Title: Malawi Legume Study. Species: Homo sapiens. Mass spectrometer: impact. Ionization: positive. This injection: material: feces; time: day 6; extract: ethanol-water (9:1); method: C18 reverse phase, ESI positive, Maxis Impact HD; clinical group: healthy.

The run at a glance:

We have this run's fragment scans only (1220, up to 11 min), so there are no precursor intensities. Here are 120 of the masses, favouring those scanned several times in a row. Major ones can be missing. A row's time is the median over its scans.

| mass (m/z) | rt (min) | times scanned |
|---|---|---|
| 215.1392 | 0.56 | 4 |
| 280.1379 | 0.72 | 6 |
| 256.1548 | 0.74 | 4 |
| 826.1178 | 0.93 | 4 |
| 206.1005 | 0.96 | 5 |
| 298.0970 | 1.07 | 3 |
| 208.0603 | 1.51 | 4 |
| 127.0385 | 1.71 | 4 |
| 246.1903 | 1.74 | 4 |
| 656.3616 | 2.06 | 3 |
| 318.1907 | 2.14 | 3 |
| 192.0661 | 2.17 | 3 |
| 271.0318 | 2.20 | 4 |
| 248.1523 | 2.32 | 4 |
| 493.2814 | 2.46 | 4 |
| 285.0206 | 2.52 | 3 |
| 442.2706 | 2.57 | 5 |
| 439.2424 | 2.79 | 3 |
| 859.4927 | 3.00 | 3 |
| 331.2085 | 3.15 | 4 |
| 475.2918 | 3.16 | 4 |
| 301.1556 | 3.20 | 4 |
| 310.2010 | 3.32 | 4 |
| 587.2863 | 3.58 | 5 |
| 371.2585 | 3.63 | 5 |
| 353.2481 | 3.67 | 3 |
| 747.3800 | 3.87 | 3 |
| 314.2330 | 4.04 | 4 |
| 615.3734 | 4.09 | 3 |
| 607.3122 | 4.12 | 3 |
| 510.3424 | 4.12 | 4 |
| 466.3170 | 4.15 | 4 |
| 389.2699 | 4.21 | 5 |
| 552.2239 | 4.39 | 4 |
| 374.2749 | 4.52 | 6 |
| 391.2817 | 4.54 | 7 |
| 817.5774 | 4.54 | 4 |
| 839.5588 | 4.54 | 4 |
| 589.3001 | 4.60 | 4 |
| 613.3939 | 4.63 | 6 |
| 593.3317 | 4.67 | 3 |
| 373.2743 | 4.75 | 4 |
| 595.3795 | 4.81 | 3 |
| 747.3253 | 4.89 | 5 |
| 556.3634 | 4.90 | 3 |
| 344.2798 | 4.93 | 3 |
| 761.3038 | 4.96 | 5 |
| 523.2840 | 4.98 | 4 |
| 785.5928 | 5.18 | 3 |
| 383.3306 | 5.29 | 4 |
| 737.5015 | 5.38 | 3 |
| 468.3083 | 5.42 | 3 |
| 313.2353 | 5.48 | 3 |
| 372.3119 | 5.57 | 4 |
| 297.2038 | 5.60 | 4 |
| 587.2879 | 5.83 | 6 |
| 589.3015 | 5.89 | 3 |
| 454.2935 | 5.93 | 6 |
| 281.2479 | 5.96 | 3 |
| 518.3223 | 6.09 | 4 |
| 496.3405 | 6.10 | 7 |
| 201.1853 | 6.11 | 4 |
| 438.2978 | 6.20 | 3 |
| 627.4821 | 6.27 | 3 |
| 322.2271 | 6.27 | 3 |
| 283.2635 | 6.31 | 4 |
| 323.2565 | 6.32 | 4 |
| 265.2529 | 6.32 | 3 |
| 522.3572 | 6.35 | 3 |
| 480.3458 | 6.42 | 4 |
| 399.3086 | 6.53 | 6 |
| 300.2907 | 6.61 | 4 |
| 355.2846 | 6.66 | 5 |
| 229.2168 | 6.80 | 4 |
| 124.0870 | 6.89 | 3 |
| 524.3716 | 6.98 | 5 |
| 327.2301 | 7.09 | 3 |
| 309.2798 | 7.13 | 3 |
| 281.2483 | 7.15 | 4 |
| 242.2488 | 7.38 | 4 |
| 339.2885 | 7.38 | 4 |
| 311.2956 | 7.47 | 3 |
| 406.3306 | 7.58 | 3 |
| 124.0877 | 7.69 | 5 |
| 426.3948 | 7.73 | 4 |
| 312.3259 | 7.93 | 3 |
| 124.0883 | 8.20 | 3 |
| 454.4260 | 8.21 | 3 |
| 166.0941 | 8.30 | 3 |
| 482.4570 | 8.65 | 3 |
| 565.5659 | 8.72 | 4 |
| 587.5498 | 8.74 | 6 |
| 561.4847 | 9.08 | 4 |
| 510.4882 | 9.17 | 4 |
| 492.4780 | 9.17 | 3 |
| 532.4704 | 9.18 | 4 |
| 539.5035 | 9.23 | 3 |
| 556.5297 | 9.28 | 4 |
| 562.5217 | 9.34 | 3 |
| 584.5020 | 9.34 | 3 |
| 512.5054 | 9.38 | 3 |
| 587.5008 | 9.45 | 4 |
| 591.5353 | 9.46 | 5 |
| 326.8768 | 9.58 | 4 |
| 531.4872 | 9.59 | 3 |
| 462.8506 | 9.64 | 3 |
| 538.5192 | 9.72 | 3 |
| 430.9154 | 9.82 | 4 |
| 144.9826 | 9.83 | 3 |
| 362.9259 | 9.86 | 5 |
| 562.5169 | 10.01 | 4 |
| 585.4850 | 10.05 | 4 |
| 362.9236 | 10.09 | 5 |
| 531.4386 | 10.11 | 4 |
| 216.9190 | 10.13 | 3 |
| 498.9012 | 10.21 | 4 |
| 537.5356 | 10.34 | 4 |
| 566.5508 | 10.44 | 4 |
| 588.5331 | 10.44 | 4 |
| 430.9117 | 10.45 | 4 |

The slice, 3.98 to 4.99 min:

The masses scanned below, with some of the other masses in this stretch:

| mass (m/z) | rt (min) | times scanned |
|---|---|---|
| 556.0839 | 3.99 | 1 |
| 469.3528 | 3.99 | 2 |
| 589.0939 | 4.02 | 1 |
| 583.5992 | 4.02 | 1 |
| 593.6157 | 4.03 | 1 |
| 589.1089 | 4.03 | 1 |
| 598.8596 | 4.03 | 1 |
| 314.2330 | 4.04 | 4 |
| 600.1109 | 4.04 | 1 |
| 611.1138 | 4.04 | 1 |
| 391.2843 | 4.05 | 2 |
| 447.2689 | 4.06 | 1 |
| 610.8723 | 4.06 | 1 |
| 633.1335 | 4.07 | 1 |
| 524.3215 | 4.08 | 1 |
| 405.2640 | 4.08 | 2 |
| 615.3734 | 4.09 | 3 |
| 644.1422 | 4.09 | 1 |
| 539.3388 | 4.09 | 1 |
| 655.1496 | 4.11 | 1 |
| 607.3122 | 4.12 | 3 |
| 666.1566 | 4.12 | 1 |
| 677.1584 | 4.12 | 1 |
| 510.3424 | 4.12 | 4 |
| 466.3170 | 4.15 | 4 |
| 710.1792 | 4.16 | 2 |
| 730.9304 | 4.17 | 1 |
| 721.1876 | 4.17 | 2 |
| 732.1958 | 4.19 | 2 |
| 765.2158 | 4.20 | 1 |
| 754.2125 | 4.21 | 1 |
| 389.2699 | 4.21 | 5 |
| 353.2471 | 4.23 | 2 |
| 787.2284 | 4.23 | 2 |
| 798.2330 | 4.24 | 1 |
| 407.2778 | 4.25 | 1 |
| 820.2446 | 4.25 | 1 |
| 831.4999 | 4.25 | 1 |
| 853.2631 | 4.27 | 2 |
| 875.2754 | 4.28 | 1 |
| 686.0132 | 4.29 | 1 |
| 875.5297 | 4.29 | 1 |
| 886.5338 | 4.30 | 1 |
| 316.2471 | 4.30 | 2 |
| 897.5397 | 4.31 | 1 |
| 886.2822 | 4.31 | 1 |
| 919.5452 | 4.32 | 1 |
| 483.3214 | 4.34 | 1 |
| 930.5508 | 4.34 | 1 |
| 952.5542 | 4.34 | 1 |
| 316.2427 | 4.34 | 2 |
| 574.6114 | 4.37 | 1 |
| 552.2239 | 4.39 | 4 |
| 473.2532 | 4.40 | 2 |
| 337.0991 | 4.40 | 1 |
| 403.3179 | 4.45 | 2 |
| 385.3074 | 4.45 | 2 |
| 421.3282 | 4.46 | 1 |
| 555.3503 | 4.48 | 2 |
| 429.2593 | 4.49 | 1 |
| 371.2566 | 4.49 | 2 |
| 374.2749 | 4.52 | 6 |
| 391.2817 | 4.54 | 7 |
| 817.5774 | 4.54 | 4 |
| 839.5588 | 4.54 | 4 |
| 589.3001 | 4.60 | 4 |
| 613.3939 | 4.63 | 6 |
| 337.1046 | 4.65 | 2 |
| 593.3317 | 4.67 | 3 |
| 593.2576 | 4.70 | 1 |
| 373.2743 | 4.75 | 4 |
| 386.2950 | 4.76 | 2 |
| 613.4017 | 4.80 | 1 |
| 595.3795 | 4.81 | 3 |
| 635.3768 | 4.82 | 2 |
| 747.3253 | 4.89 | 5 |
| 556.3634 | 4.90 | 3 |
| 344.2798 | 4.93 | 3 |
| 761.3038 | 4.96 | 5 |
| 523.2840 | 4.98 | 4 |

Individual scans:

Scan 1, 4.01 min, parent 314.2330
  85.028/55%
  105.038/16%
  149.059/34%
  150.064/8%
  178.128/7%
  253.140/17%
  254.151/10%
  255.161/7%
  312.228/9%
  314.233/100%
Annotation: Tentative composition C17H32NO4+. (p = 0.57).
Peak formulas, by exact mass:
- 85.028 C4H5O2+
- 149.059 C9H9O2+
- 255.161 C14H23O4+
- 314.233 C17H32NO4+ precursor

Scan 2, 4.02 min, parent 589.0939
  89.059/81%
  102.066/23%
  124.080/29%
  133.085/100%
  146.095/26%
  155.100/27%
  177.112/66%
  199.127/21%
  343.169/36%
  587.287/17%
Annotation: By mass alone: 89.059 C4H9O2+. Often a marker: 89.059 (polyethylene glycol unit); isomers are possible. Formula: undetermined. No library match.

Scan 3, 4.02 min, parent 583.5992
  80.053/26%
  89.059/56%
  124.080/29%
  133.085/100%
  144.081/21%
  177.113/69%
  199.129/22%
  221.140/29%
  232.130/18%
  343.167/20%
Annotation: By mass alone: 144.081 C10H10N+, 89.059 C4H9O2+. Often a marker: 89.059 (polyethylene glycol unit); isomers are possible. Formula: undetermined. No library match.

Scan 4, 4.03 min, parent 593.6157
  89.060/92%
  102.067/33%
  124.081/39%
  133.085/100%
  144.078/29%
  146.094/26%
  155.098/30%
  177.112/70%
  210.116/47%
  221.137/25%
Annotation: By mass alone: 89.060 C4H9O2+. Often a marker: 89.060 (polyethylene glycol unit); isomers are possible. Formula: undetermined. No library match.

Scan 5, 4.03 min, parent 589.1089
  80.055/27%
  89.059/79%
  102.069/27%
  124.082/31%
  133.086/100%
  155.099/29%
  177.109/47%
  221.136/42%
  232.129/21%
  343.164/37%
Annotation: By mass alone: 89.059 C4H9O2+. Often a marker: 89.059 (polyethylene glycol unit); isomers are possible. Formula: undetermined. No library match.

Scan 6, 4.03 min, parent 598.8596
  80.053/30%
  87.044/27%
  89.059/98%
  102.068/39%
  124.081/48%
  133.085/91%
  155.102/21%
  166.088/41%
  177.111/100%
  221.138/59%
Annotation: By mass alone: 89.059 C4H9O2+, 87.044 C4H7O2+. Often a marker: 89.059 (polyethylene glycol unit); isomers are possible. Formula: undetermined. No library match.

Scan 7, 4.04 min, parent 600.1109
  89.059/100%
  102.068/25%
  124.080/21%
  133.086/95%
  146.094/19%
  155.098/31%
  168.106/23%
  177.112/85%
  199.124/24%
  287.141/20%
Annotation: By mass alone: 89.059 C4H9O2+. Often a marker: 89.059 (polyethylene glycol unit); isomers are possible. Formula: undetermined. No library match.

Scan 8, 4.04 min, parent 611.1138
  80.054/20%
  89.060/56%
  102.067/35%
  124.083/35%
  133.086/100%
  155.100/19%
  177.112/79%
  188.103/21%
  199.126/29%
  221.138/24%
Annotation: By mass alone: 89.060 C4H9O2+. Often a marker: 89.060 (polyethylene glycol unit); isomers are possible. Formula: undetermined. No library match.

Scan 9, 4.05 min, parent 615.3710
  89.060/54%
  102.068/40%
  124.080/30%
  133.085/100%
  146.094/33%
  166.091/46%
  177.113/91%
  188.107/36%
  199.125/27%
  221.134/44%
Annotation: Ion C32H55O11+, likely [M+H]+ of C32H54O11; structure open. A better scan would help confirm this. (p = 0.91).
Peak formulas, by exact mass:
- 89.060 C4H9O2+
- 133.085 C6H13O3+
- 177.113 C8H17O4+
- 221.134 C17H17+

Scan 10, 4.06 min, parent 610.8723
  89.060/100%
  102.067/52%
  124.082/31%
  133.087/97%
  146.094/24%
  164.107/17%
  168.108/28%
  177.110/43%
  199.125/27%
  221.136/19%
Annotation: By mass alone: 89.060 C4H9O2+. Often a marker: 89.060 (polyethylene glycol unit); isomers are possible. Formula: undetermined. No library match.

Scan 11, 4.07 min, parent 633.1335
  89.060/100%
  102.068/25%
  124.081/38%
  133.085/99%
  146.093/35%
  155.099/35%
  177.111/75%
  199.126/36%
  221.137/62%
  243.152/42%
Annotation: By mass alone: 89.060 C4H9O2+. Often a marker: 89.060 (polyethylene glycol unit); isomers are possible. Formula: undetermined. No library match.

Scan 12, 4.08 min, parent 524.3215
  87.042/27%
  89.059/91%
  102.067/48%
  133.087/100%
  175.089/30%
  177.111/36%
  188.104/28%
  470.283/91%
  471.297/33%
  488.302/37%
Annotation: Neutral losses: 2 H2O to 488.302. By mass alone: 89.059 C4H9O2+. Often a marker: 89.059 (polyethylene glycol unit); isomers are possible. Formula: undetermined. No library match.

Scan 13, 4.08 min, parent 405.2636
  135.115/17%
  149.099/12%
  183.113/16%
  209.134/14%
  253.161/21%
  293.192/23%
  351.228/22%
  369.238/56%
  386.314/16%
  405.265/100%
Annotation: Tentative composition C24H37O5+.

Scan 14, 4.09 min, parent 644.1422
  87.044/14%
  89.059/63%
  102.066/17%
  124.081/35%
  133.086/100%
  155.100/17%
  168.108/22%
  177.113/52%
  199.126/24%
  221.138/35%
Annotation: By mass alone: 89.059 C4H9O2+, 87.044 C4H7O2+. Often a marker: 89.059 (polyethylene glycol unit); isomers are possible. Formula: undetermined. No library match.

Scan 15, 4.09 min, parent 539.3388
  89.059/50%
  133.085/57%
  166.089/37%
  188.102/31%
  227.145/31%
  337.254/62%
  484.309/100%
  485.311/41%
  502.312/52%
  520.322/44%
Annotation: Tentative composition C31H48NaO6+. This ion alone may not settle the call.

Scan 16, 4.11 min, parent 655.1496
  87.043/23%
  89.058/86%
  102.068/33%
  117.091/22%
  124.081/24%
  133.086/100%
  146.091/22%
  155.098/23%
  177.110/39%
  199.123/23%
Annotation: By mass alone: 146.091 C5H12N3O2+, 89.058 C4H9O2+, 87.043 C4H7O2+. Often a marker: 89.058 (polyethylene glycol unit); isomers are possible. Formula: undetermined. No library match.

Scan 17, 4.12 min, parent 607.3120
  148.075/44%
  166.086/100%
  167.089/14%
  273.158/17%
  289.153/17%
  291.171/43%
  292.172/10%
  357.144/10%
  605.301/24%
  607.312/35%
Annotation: Tentative composition C33H43N4O7+. (p = 0.88).
Peak formulas, by exact mass:
- 148.075 C9H10NO+
- 166.086 C9H12NO2+
- 291.171 C16H23N2O3+
- 357.144 C19H21N2O5+
- 607.312 C33H43N4O7+ precursor

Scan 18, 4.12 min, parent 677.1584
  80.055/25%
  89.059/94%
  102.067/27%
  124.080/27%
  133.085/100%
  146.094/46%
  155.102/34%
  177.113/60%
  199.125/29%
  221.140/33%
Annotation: By mass alone: 89.059 C4H9O2+. Often a marker: 89.059 (polyethylene glycol unit); isomers are possible. Formula: undetermined. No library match.

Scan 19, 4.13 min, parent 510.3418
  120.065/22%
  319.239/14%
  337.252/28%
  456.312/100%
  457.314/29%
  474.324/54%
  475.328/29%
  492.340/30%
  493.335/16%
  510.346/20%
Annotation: Ion C28H48NO7+, likely [M+H]+ of C28H47NO7; structure open. (p = 0.72). Class: Steroids and steroid derivatives. A better scan would help confirm this.
Peak formulas, by exact mass:
- 120.065 C4H10NO3+
- 456.312 C28H42NO4+
- 474.324 C28H44NO5+
- 510.346 C28H48NO7+ precursor
Structure candidates for C28H47NO7 [M+H]+, most likely first:
- CC(CCC(=O)NC(CCO)C(=O)O)C1CCC2C3C(O)CC4CC(O)CCC4(C)C3CC(O)C12C (in silico) 0.10
- Thr-CA, CC(O)C(NC(=O)CCC(C)C1CCC2C3C(O)CC4CC(O)CCC4(C)C3CC(O)C12C)C(=O)O 0.03
- something else 0.87

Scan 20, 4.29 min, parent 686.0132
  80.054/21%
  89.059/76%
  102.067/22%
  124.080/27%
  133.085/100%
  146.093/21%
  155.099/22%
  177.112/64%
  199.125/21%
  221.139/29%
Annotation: By mass alone: 89.059 C4H9O2+. Often a marker: 89.059 (polyethylene glycol unit); isomers are possible. Formula: undetermined. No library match.

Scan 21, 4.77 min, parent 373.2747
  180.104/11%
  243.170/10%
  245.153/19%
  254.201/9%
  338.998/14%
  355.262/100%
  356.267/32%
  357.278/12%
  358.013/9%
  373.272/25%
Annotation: Ion C24H37O3+, likely [M+H]+ of C24H36O3; structure open. (p = 0.77).
Peak formulas, by exact mass:
- 245.153 C16H21O2+
- 355.262 C24H35O2+
- 373.272 C24H37O3+ precursor

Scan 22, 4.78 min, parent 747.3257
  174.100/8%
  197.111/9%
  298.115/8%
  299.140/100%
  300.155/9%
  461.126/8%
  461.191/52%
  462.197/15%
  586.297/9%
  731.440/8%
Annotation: Tentative composition C39H47N4O11+. A better scan would help confirm this. (p = 0.72).
Peak formulas, by exact mass:
- 299.140 C17H19N2O3+
- 300.155 C13H22N3O5+
- 461.126 C26H21O8+
- 462.197 C20H32NO11+
Structure candidates for C39H46N4O11 [M+H]+, most likely first:
- C=CC1=C(C)C(=Cc2[nH]c(Cc3[nH]c(C=C4NC(=O)C(C)=C4C=C)c(C)c3CCC(=O)OCC3OC(O)C(O)C(O)C3O)c(CCC(=O)O)c2C)NC1=O 0.25
- C=CC1=C(C)C(=Cc2[nH]c(Cc3[nH]c(C=C4NC(=O)C(C)=C4C=C)c(C)c3CCC(=O)O)c(CCC(=O)OC3OC(CO)C(O)C(O)C3O)c2C)NC1=O 0.13
- something else 0.62

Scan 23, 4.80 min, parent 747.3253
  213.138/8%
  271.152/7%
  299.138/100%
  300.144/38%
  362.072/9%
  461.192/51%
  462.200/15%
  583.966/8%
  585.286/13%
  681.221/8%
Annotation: Tentative composition C39H47N4O11+. A better scan would help confirm this. (p = 0.72).
Peak formulas, by exact mass:
- 213.138 C14H17N2+
- 299.138 C17H19N2O3+
Structure candidates for C39H46N4O11 [M+H]+, most likely first:
- C=CC1=C(C)C(=Cc2[nH]c(Cc3[nH]c(C=C4NC(=O)C(C)=C4C=C)c(C)c3CCC(=O)OCC3OC(O)C(O)C(O)C3O)c(CCC(=O)O)c2C)NC1=O 0.25
- C=CC1=C(C)C(=Cc2[nH]c(Cc3[nH]c(C=C4NC(=O)C(C)=C4C=C)c(C)c3CCC(=O)O)c(CCC(=O)OC3OC(CO)C(O)C(O)C3O)c2C)NC1=O 0.13
- something else 0.62

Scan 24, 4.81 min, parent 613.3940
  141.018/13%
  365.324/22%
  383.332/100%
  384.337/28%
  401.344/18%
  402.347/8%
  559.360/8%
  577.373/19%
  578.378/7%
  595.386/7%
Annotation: Tentatively cholestane-3,7,12,25-tetrol-3-glucuronide, CC(CCCC(C)(C)O)C1CCC2C3C(O)CC4CC(OC5OC(C(=O)O)C(O)C(O)C5O)CCC4(C)C3CC(O)C12C or a related isomer (C33H56O10, [M+H]+). (p = 0.51).
Peak formulas, by exact mass:
- 141.018 C6H5O4+
- 383.332 C27H43O+
- 401.344 C27H45O2+
- 559.360 C33H51O7+
- 577.373 C33H53O8+
- 595.386 C33H55O9+
Structure candidates for C33H56O10 [M+H]+, most likely first:
- cholestane-3,7,12,25-tetrol-3-glucuronide, CC(CCCC(C)(C)O)C1CCC2C3C(O)CC4CC(OC5OC(C(=O)O)C(O)C(O)C5O)CCC4(C)C3CC(O)C12C 0.20
- something else 0.80

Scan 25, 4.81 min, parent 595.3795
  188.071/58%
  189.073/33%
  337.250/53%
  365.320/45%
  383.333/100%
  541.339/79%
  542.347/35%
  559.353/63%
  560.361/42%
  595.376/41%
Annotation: The ion is C33H55O9+. A better scan would help confirm this.

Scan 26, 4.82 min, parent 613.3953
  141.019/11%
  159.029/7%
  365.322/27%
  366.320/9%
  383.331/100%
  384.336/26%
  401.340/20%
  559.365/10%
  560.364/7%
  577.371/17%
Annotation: Tentatively cholestane-3,7,12,25-tetrol-3-glucuronide, CC(CCCC(C)(C)O)C1CCC2C3C(O)CC4CC(OC5OC(C(=O)O)C(O)C(O)C5O)CCC4(C)C3CC(O)C12C or a related isomer (C33H56O10, [M+H]+). (p = 0.51). Class: Steroids and steroid derivatives.
Peak formulas, by exact mass:
- 141.019 C6H5O4+
- 159.029 C6H7O5+
- 383.331 C27H43O+
- 401.340 C27H45O2+
- 559.365 C33H51O7+
- 577.371 C33H53O8+
Structure candidates for C33H56O10 [M+H]+, most likely first:
- cholestane-3,7,12,25-tetrol-3-glucuronide, CC(CCCC(C)(C)O)C1CCC2C3C(O)CC4CC(OC5OC(C(=O)O)C(O)C(O)C5O)CCC4(C)C3CC(O)C12C 0.20
- something else 0.80

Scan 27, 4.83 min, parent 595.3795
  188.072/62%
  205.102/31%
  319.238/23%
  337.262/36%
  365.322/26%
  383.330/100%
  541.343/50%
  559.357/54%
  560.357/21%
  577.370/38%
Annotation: Tentative composition C33H55O9+. A better scan would help confirm this.

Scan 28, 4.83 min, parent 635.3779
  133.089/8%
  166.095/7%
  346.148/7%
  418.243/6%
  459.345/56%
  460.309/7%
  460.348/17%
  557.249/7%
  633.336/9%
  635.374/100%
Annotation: Tentative composition C33H56NaO10+. A better scan would help confirm this.

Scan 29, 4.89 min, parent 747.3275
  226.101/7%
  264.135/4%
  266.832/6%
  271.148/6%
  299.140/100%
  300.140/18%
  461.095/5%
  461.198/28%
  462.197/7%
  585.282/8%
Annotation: Tentative composition C39H47N4O11+. A better scan would help confirm this. (p = 0.70).
Peak formulas, by exact mass:
- 264.135 C13H18N3O3+
- 299.140 C17H19N2O3+
- 462.197 C20H32NO11+
Structure candidates for C39H46N4O11 [M+H]+, most likely first:
- C=CC1=C(C)C(=Cc2[nH]c(Cc3[nH]c(C=C4NC(=O)C(C)=C4C=C)c(C)c3CCC(=O)OCC3OC(O)C(O)C(O)C3O)c(CCC(=O)O)c2C)NC1=O 0.25
- C=CC1=C(C)C(=Cc2[nH]c(Cc3[nH]c(C=C4NC(=O)C(C)=C4C=C)c(C)c3CCC(=O)O)c(CCC(=O)OC3OC(CO)C(O)C(O)C3O)c2C)NC1=O 0.05
- something else 0.70

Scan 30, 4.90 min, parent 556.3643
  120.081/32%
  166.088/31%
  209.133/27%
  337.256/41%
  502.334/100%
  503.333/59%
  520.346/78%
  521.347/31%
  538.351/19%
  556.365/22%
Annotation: Likely Phe-CA, CC(CCC(=O)NC(Cc1ccccc1)C(=O)O)C1CCC2C3C(O)CC4CC(O)CCC4(C)C3CC(O)C12C or a close isomer (C33H49NO6, [M+H]+). A better scan would help confirm this. (p = 0.76).
Peak formulas, by exact mass:
- 120.081 C8H10N+
- 166.088 C9H12NO2+
- 209.133 C16H17+
- 337.256 C17H37O6+
- 502.334 C33H44NO3+
- 503.333 C30H47O6+
- 520.346 C33H46NO4+
- 538.351 C33H48NO5+
- 556.365 C33H50NO6+ precursor
Structure candidates for C33H49NO6 [M+H]+, most likely first:
- Phe-CA, CC(CCC(=O)NC(Cc1ccccc1)C(=O)O)C1CCC2C3C(O)CC4CC(O)CCC4(C)C3CC(O)C12C 0.14
- something else 0.86

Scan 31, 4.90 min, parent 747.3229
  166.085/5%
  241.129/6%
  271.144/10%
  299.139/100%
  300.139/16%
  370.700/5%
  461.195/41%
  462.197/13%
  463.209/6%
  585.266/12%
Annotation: Tentative composition C39H47N4O11+. (p = 0.58).
Peak formulas, by exact mass:
- 271.144 C16H19N2O2+
- 299.139 C17H19N2O3+
Structure candidates for C39H46N4O11 [M+H]+, most likely first:
- C=CC1=C(C)C(=Cc2[nH]c(Cc3[nH]c(C=C4NC(=O)C(C)=C4C=C)c(C)c3CCC(=O)OCC3OC(O)C(O)C(O)C3O)c(CCC(=O)O)c2C)NC1=O 0.39
- C=CC1=C(C)C(=Cc2[nH]c(Cc3[nH]c(C=C4NC(=O)C(C)=C4C=C)c(C)c3CCC(=O)O)c(CCC(=O)OC3OC(CO)C(O)C(O)C3O)c2C)NC1=O 0.05
- something else 0.56

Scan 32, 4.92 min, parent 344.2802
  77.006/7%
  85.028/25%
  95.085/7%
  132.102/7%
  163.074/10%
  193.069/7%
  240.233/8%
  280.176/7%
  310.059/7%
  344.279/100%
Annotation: Tentative composition C19H38NO4+.

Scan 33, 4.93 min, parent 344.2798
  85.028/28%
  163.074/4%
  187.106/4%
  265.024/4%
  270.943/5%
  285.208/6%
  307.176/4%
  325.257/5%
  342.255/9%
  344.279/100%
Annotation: Tentative composition C19H38NO4+.

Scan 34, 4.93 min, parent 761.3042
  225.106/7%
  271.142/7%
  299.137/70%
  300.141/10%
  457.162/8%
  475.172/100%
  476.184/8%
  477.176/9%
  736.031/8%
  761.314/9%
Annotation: Tentative composition C39H45N4O12+. (p = 0.56)

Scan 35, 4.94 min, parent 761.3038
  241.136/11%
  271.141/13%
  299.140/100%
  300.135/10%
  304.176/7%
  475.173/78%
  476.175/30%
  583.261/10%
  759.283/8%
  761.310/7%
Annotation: Ion C39H45N4O12+, likely [M+H]+ of C39H44N4O12; structure open. A better scan would help confirm this. (p = 0.71).
Peak formulas, by exact mass:
- 241.136 C15H17N2O+
- 299.140 C17H19N2O3+
- 300.135 C16H18N3O3+
- 304.176 C14H26NO6+
- 761.310 C39H45N4O12+ precursor
Structure candidates for C39H44N4O12 [M+H]+, most likely first:
- Bilirubin glucuronide, C=CC1=C(C)C(=Cc2[nH]c(Cc3[nH]c(C=C4NC(=O)C(C)=C4C=C)c(C)c3CCC(=O)O)c(CCC(=O)OC3OC(C(=O)O)C(O)C(O)C3O)c2C)NC1=O 0.17
- mono(glucosyluronic acid)bilirubin, C=CC1=C(C)C(=Cc2[nH]c(Cc3[nH]c(C=C4NC(=O)C(C)=C4C=C)c(C)c3CCC(=O)OC3OC(C(=O)O)C(O)C(O)C3O)c(CCC(=O)O)c2C)NC1=O 0.10
- C=CC1=C(C)C(=Cc2[nH]c(Cc3[nH]c(C=C4NC(=O)C(C)=C4C=C)c(C)c3CCC(=O)O)c(CCC(=O)OC3C(O)OC(C(=O)O)C(O)C3O)c2C)NC1=O 0.03
- C=CC1=C(C)C(=CC2=NC(Cc3[nH]c(C=C4NC(=O)C(C)=C4C=C)c(C)c3CCC(=O)OC3OC(C(=O)O)C(O)C(O)C3O)C(CCC(=O)O)=C2C)NC1=O 0.03
- something else 0.67

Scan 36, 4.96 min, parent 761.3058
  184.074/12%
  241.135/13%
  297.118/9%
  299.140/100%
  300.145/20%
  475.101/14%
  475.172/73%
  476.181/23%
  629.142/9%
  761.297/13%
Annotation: Tentative composition C39H45N4O12+. (p = 0.56).
Peak formulas, by exact mass:
- 241.135 C15H17N2O+
- 476.181 C26H26N3O6+
- 761.297 C39H45N4O12+ precursor
Structure candidates for C39H44N4O12 [M+H]+, most likely first:
- Bilirubin glucuronide, C=CC1=C(C)C(=Cc2[nH]c(Cc3[nH]c(C=C4NC(=O)C(C)=C4C=C)c(C)c3CCC(=O)O)c(CCC(=O)OC3OC(C(=O)O)C(O)C(O)C3O)c2C)NC1=O 0.27
- mono(glucosyluronic acid)bilirubin, C=CC1=C(C)C(=Cc2[nH]c(Cc3[nH]c(C=C4NC(=O)C(C)=C4C=C)c(C)c3CCC(=O)OC3OC(C(=O)O)C(O)C(O)C3O)c(CCC(=O)O)c2C)NC1=O 0.10
- C=CC1=C(C)C(=Cc2[nH]c(Cc3[nH]c(C=C4NC(=O)C(C)=C4C=C)c(C)c3CCC(=O)O)c(CCC(=O)OC3C(O)OC(C(=O)O)C(O)C3O)c2C)NC1=O 0.04
- C=CC1=C(C)C(=Cc2[nH]c(Cc3[nH]c(C=C4NC(=O)C(C)=C4C=C)c(C)c3CCC(=O)OC3C(O)C(O)OC(C(=O)O)C3O)c(CCC(=O)O)c2C)NC1=O 0.03
- something else 0.56

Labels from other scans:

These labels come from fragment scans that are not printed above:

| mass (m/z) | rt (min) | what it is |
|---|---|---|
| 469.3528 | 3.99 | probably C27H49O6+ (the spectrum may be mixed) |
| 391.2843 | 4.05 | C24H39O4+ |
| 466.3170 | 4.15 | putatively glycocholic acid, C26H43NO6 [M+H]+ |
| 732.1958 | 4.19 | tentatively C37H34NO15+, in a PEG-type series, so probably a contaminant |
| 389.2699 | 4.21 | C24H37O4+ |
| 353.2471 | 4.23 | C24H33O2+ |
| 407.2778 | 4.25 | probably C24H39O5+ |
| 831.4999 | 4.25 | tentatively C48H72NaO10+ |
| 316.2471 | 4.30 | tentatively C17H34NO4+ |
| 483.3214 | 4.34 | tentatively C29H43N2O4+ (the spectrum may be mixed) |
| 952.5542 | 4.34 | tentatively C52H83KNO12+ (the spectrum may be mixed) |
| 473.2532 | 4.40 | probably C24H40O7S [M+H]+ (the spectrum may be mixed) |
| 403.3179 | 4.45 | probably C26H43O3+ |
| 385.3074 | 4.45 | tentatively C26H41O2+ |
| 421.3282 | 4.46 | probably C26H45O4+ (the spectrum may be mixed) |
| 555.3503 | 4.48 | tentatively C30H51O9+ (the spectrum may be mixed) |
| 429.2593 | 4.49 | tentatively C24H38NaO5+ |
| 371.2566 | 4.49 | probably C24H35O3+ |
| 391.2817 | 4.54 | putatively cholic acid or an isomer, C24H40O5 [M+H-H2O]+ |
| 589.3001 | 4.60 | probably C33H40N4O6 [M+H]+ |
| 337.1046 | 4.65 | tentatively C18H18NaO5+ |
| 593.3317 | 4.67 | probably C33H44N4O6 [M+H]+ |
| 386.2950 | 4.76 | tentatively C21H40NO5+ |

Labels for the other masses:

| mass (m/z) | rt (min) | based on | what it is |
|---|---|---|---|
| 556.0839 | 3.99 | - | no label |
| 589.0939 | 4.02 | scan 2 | no label |
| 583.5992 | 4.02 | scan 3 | no label |
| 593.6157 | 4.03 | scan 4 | no label |
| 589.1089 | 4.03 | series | likely an ethoxylated polymer, in a series 44.026 Da apart in neutral mass |
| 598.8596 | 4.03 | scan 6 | no label |
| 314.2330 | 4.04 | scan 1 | tentatively C17H32NO4+ |
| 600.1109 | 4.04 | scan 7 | no label |
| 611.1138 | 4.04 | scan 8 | no label |
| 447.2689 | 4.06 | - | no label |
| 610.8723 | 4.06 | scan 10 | no label |
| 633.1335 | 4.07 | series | likely an ethoxylated polymer, in a series 44.026 Da apart in neutral mass |
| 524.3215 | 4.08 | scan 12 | no label |
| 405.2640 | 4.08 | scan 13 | tentatively C24H37O5+ |
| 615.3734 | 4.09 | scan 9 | probably C32H54O11 [M+H]+ |
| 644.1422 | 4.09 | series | likely an ethoxylated polymer, in a series 44.026 Da apart in neutral mass |
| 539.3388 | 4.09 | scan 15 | tentatively C31H48NaO6+ |
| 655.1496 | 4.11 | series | likely an ethoxylated polymer, in a series 44.026 Da apart in neutral mass |
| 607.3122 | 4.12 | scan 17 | tentatively C33H43N4O7+ |
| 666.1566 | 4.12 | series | likely an ethoxylated polymer, in a series 44.026 Da apart in neutral mass |
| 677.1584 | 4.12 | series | likely an ethoxylated polymer, in a series 44.026 Da apart in neutral mass |
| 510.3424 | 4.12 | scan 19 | probably C28H47NO7 [M+H]+ |
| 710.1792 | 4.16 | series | likely an ethoxylated polymer, in a series 44.026 Da apart in neutral mass |
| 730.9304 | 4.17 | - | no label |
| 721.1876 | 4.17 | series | likely an ethoxylated polymer, in a series 44.026 Da apart in neutral mass |
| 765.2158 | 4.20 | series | likely an ethoxylated polymer, in a series 44.026 Da apart in neutral mass |
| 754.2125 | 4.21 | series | likely an ethoxylated polymer, in a series 44.026 Da apart in neutral mass |
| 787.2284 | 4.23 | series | likely an ethoxylated polymer, in a series 44.026 Da apart in neutral mass |
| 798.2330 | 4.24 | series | likely an ethoxylated polymer, in a series 44.026 Da apart in neutral mass |
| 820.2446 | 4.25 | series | likely an ethoxylated polymer, in a series 44.026 Da apart in neutral mass |
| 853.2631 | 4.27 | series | likely an ethoxylated polymer, in a series 44.026 Da apart in neutral mass |
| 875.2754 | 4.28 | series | likely an ethoxylated polymer, in a series 44.026 Da apart in neutral mass |
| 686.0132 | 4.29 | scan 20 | no label |
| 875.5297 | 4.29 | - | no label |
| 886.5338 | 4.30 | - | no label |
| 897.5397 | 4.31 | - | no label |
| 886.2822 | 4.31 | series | likely an ethoxylated polymer, in a series 44.026 Da apart in neutral mass |
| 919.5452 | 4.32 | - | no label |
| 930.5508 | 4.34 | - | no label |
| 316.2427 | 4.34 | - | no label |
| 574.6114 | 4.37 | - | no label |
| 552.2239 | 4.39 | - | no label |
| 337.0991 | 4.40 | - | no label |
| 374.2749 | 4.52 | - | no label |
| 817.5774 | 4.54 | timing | probably [2M+H]+ of the molecule that gives 391.2817 (putatively cholic acid or an isomer) |
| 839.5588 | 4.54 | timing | probably [2M+Na]+ of the molecule that gives 391.2817 (putatively cholic acid or an isomer) |
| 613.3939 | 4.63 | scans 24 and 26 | tentatively cholestane-3,7,12,25-tetrol-3-glucuronide or an isomer, C33H56O10 [M+H]+ |
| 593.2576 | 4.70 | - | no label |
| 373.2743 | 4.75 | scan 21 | probably C24H36O3 [M+H]+ |
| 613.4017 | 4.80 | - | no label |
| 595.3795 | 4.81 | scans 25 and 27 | probably C33H55O9+ |
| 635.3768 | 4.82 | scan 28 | tentatively C33H56NaO10+ |
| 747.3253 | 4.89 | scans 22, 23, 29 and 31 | tentatively C39H47N4O11+ |
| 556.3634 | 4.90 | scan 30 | likely Phe-CA or an isomer, C33H49NO6 [M+H]+ |
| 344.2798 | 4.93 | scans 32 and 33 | tentatively C19H38NO4+ |
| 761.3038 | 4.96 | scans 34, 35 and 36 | probably C39H44N4O12 [M+H]+ |
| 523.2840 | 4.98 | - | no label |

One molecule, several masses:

- At 4.54 min, 3 masses probably come from one molecule, putatively cholic acid or an isomer (C24H40O5): 391.2817 [M+H-H2O]+, 817.5774 [2M+H]+ and 839.5588 [2M+Na]+.